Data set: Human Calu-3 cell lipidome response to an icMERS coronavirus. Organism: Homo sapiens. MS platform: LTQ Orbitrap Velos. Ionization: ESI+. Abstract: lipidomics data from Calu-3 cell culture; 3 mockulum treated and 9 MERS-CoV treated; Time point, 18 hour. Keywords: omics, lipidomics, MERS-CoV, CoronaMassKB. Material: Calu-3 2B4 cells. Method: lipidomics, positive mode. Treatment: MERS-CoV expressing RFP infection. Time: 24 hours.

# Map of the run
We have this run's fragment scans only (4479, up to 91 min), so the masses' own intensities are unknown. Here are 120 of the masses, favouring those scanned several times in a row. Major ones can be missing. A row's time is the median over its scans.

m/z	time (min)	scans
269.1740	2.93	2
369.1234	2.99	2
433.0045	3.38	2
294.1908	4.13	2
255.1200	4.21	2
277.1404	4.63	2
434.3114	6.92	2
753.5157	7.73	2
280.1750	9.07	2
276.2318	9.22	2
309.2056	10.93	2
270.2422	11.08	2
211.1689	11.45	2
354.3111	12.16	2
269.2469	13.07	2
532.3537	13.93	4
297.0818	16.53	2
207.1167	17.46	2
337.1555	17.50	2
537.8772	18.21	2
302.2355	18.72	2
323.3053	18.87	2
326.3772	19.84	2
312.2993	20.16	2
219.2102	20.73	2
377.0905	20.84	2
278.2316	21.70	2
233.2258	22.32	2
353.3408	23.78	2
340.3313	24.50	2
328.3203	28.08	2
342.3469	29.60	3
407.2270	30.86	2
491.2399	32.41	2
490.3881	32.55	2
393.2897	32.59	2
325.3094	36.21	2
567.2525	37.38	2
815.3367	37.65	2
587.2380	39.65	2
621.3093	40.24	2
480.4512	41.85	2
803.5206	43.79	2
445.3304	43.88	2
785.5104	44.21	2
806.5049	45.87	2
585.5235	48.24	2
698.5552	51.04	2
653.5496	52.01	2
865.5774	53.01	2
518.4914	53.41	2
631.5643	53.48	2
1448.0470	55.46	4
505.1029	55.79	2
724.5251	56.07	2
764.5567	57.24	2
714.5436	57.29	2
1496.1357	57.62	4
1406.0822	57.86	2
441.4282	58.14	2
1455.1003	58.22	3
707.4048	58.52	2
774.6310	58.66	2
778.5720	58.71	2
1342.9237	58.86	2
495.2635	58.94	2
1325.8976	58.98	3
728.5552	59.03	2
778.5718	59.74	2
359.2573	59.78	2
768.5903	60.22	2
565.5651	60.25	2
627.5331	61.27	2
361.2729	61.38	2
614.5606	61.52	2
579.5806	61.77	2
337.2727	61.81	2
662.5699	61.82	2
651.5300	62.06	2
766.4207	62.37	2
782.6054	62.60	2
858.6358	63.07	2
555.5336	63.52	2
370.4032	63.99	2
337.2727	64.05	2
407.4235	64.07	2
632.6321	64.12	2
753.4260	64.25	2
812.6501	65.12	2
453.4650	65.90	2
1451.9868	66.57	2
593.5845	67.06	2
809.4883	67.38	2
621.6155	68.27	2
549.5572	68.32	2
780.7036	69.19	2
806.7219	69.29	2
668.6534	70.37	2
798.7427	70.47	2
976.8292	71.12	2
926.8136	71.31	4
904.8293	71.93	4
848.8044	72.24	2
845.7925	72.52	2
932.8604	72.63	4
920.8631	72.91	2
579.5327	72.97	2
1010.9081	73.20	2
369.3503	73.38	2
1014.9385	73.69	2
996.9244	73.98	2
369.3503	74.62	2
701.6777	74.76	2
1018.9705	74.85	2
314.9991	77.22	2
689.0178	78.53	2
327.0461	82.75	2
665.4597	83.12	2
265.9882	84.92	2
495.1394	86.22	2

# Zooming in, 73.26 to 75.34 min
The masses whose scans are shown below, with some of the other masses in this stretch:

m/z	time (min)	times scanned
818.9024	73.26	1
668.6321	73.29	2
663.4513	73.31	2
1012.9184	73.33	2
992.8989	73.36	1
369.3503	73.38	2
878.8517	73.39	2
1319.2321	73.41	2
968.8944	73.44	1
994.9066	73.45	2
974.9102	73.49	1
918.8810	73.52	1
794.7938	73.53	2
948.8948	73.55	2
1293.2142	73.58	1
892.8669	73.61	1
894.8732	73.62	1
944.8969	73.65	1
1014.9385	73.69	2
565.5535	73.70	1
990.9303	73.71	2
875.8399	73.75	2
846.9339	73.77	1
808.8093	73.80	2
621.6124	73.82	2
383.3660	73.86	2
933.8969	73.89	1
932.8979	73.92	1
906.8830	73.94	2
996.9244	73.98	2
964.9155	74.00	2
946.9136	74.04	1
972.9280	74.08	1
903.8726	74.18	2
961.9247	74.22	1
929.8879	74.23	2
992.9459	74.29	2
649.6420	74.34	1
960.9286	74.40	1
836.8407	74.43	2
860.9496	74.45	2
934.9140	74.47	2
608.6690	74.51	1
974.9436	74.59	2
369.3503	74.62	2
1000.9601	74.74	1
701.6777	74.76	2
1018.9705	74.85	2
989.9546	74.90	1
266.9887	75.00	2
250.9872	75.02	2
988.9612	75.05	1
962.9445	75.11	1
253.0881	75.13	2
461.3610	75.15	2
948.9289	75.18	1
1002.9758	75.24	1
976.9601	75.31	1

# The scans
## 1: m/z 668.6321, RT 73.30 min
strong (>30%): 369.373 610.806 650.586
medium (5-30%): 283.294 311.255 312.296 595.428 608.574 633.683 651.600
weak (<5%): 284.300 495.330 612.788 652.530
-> Best ion formula, uncertain: C45H82NO2+.

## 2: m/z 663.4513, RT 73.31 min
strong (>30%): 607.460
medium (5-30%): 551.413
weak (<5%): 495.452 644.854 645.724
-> Ion formula C42H64O4P+; adduct and structure open. This scan alone may not settle the call.

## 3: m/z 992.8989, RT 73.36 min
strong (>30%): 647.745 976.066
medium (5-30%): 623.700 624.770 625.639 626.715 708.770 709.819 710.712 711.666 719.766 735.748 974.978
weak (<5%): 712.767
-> Best ion formula, uncertain: C65H118NO5+.
Peak formulas, by exact mass:
647.745 C46H95+
711.666 C48H87O3+
719.766 C49H99O2+

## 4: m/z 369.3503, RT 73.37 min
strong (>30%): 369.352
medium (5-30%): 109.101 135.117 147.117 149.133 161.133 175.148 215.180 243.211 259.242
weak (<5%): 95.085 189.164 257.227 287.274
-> Ion formula C27H45+; adduct and structure open.
Peak formulas, by exact mass:
95.085 C7H11+
109.101 C8H13+
135.117 C10H15+
147.117 C11H15+
149.133 C11H17+
161.133 C12H17+
175.148 C13H19+ (loss of C14H26)
189.164 C14H21+ (loss of C13H24)
215.180 C16H23+ (loss of C11H22)
243.211 C18H27+ (loss of C9H18)
257.227 C19H29+ (loss of C8H16)
259.242 C19H31+ (loss of C8H14)
287.274 C21H35+ (loss of C6H10)
369.352 C27H45+ precursor

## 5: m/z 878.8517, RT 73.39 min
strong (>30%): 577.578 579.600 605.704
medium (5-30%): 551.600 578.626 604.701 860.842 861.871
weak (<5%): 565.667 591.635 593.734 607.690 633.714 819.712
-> Best ion formula, uncertain: C56H112NO5+.

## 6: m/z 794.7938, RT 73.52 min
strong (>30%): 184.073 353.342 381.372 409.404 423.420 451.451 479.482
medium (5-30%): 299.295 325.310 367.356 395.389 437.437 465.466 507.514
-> Formula: undetermined. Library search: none.

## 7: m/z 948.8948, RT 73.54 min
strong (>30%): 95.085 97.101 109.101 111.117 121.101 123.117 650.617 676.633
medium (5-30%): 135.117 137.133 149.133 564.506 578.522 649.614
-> C60H118NO6+; most likely C60H114O6 as [M+NH4]+. No structure assigned.
Peak formulas, by exact mass:
95.085 C7H11+
97.101 C7H13+
109.101 C8H13+
111.117 C8H15+
121.101 C9H13+
123.117 C9H15+
135.117 C10H15+
137.133 C10H17+
149.133 C11H17+
649.614 C42H81O4+

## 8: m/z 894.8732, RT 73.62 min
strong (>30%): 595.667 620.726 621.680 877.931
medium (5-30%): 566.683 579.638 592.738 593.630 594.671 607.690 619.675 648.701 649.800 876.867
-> Best ion formula, uncertain: C57H114NO5+. What was isolated is the M+2 isotope of that ion.

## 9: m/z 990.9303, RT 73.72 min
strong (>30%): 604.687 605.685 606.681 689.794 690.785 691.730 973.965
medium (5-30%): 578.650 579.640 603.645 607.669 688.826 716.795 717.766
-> Best ion formula, uncertain: C63H122NO6+. What was isolated is the M+2 isotope of that ion.

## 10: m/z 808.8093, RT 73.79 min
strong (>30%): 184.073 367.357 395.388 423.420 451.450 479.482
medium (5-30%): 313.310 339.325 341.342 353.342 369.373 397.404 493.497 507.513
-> Formula: undetermined. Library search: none.

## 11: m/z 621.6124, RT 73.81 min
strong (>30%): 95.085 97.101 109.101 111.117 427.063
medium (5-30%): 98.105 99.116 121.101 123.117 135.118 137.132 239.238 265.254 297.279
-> Fragments with one fitting formula: 137.132 C10H17+, 123.117 C9H15+, 121.101 C9H13+, 111.117 C8H15+, 109.101 C8H13+, 97.101 C7H13+, 95.085 C7H11+. Formula: undetermined. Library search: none.

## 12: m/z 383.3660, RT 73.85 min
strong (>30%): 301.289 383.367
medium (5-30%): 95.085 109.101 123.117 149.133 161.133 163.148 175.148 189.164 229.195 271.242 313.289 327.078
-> Ion formula C28H47+; adduct and structure open.
Peak formulas, by exact mass:
95.085 C7H11+
109.101 C8H13+
123.117 C9H15+
149.133 C11H17+
161.133 C12H17+
163.148 C12H19+
175.148 C13H19+
189.164 C14H21+ (loss of C14H26)
229.195 C17H25+ (loss of C11H22)
271.242 C20H31+ (loss of C8H16)
301.289 C22H37+ (loss of C6H10)
313.289 C23H37+ (loss of C5H10)
383.367 C28H47+ precursor

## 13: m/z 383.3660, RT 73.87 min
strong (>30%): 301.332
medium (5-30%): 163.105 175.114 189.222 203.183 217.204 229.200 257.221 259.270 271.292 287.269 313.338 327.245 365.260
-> Ion formula C28H47+; adduct and structure open. This scan alone may not settle the call. Some main peaks are unassigned, so the spectrum may be mixed.

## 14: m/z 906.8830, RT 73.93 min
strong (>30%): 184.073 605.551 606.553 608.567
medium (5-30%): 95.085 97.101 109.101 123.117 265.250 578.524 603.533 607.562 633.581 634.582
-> Fragments with one fitting formula: 123.117 C9H15+, 109.101 C8H13+, 97.101 C7H13+, 95.085 C7H11+. Formula: undetermined. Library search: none.

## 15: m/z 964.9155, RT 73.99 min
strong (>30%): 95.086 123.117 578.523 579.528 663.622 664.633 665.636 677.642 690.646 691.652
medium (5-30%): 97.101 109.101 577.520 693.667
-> Fragments with one fitting formula: 123.117 C9H15+, 109.101 C8H13+, 97.101 C7H13+, 95.086 C7H11+. Formula: undetermined. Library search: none.

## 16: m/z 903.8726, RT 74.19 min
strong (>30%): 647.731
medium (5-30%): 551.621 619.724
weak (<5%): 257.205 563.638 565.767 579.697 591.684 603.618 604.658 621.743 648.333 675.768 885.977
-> Best ion formula, uncertain: C59H115O5+. This scan alone may not settle the call.

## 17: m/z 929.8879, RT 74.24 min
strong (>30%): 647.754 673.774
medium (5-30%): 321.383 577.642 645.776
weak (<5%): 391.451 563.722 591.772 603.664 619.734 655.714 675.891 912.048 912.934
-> Best ion formula, uncertain: C61H117O5+. This scan alone may not settle the call.

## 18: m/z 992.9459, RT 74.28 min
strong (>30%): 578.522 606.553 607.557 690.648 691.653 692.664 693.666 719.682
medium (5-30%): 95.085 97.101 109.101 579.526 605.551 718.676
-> Best ion formula, uncertain: C63H124NO6+. What was isolated is the M+2 isotope of that ion.

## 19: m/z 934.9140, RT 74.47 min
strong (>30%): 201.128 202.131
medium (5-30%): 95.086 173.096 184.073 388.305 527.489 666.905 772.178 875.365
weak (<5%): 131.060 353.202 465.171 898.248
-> Best ion formula, uncertain: C60H120NO5+.
Peak formulas, by exact mass:
95.086 C7H11+
173.096 C12H13O+
201.128 C14H17O+
388.305 C21H42NO5+

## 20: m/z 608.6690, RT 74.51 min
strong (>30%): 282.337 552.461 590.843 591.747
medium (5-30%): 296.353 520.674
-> Ion formula C41H86NO+; adduct and structure open. This scan alone may not settle the call.

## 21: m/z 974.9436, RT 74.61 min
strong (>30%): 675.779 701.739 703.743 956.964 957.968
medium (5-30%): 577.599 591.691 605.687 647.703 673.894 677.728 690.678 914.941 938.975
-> Best ion formula, uncertain: C63H124NO5+. This scan alone may not settle the call.

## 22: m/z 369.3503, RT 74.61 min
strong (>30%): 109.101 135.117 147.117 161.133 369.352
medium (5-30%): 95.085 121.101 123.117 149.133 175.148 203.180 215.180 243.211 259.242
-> Ion formula C27H45+; adduct and structure open.
Peak formulas, by exact mass:
95.085 C7H11+
109.101 C8H13+
121.101 C9H13+
123.117 C9H15+
135.117 C10H15+
147.117 C11H15+
149.133 C11H17+
161.133 C12H17+
175.148 C13H19+ (loss of C14H26)
203.180 C15H23+ (loss of C12H22)
215.180 C16H23+ (loss of C11H22)
243.211 C18H27+ (loss of C9H18)
259.242 C19H31+ (loss of C8H14)
369.352 C27H45+ precursor

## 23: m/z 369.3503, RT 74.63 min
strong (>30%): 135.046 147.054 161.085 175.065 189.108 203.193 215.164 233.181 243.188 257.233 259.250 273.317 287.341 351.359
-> Ion formula C27H45+; adduct and structure open. This scan alone may not settle the call. Some main peaks are unassigned, so the spectrum may be mixed.

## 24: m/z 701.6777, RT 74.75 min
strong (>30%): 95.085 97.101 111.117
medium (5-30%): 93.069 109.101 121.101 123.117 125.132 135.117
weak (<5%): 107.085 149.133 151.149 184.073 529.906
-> Ranked ion formulas (unconfirmed): C47H89O3+, score 0.85. Top candidate: [M+H]+ of C47H88O3. Under C47H89O3+: fragment formulas: 149.133 C11H17+, 135.117 C10H15+, 125.132 C9H17+, 123.117 C9H15+, 121.101 C9H13+, 111.117 C8H15+, 109.101 C8H13+, 107.085 C8H11+, 97.101 C7H13+, 95.085 C7H11+, 93.069 C7H9+. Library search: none.

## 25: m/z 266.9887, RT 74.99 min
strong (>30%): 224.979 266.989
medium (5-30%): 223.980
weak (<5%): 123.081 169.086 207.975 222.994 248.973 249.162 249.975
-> Likely inorganic or metal-containing ion.

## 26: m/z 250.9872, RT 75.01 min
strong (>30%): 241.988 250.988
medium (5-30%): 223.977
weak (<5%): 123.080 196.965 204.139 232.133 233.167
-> Likely inorganic or metal-containing ion.

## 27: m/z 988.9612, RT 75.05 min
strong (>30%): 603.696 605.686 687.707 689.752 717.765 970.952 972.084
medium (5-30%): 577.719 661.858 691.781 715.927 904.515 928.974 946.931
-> Best ion formula, uncertain: C64H126NO5+.

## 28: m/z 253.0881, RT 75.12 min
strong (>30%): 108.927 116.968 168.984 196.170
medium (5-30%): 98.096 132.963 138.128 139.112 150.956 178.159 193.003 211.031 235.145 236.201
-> Fragments with one fitting formula: 139.112 C9H15O+. Formula: undetermined. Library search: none.

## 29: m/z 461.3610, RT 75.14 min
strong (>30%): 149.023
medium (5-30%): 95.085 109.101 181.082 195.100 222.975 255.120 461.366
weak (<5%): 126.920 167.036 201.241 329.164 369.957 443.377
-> C29H49O4+; most likely C29H48O4 as [M+H]+. No structure assigned. Likely class: Benzene and substituted derivatives. This scan alone may not settle the call.
Peak formulas, by exact mass:
95.085 C7H11+
109.101 C8H13+
149.023 C8H5O3+
461.366 C29H49O4+ precursor
Chance of each structure for C29H48O4 [M+H]+:
1-O-decyl 2-O-undecyl benzene-1,2-dicarboxylate, CCCCCCCCCCCOC(=O)c1ccccc1C(=O)OCCCCCCCCCC (0.13)
2-henicosoxycarbonylbenzoic acid, CCCCCCCCCCCCCCCCCCCCCOC(=O)c1ccccc1C(=O)O (0.08)
something else (0.79)

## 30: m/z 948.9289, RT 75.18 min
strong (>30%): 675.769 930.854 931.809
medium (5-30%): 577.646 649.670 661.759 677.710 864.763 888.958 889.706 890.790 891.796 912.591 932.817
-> Best ion formula, uncertain: C61H122NO5+.

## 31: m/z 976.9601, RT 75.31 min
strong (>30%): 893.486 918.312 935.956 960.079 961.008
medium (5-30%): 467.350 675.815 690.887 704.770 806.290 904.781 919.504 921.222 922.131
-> Best ion formula, uncertain: C63H126NO5+. This scan alone may not settle the call. Some main peaks are unassigned, so the spectrum may be mixed.

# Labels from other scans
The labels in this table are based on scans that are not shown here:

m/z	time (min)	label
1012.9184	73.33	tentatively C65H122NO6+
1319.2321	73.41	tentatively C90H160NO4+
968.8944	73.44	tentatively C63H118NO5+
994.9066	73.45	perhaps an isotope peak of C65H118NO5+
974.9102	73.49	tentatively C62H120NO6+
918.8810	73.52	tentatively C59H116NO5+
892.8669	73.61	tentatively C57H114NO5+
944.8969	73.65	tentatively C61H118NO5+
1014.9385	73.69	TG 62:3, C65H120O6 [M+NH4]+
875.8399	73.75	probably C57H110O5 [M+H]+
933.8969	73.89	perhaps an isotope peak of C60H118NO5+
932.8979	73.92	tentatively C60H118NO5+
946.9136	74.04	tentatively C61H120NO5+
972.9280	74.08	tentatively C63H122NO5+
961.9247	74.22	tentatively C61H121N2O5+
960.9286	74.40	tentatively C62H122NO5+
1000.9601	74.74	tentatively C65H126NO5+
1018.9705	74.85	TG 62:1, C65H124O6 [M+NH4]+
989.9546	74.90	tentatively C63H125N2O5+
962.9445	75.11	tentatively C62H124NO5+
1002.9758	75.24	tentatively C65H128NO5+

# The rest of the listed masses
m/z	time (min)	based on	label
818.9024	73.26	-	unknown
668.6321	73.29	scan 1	tentatively C45H82NO2+
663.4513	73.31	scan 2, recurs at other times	probably C42H64O4P+ (perhaps background, or a peak's tail)
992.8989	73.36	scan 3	tentatively C65H118NO5+
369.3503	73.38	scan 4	C27H45+
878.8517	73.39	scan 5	tentatively C56H112NO5+
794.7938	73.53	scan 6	unknown
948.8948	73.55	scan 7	probably C60H114O6 [M+NH4]+
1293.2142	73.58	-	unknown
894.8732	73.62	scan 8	perhaps an isotope peak of C57H114NO5+
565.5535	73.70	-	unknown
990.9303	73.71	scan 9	perhaps an isotope peak of C63H122NO6+
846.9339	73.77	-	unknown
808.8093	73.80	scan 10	unknown
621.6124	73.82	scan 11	unknown
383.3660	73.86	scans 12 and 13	C28H47+
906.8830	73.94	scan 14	unknown
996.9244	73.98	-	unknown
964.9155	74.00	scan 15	unknown
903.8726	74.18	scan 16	tentatively C59H115O5+
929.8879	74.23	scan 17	tentatively C61H117O5+
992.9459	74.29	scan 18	perhaps an isotope peak of C63H124NO6+
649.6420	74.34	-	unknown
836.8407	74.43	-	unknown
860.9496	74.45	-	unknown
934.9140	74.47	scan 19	tentatively C60H120NO5+
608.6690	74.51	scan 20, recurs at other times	probably C41H86NO+ (perhaps background, or a peak's tail)
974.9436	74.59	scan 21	tentatively C63H124NO5+
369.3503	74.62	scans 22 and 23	C27H45+
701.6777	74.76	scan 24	unknown
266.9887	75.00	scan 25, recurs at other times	probably an inorganic or metal-containing ion (perhaps background, or a peak's tail)
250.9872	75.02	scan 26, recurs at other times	probably an inorganic or metal-containing ion (perhaps background, or a peak's tail)
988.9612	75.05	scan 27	tentatively C64H126NO5+
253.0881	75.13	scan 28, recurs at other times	unknown (perhaps background, or a peak's tail)
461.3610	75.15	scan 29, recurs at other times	probably C29H48O4 [M+H]+ (perhaps background, or a peak's tail)
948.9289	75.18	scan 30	tentatively C61H122NO5+
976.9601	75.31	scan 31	tentatively C63H126NO5+ (the spectrum may be mixed)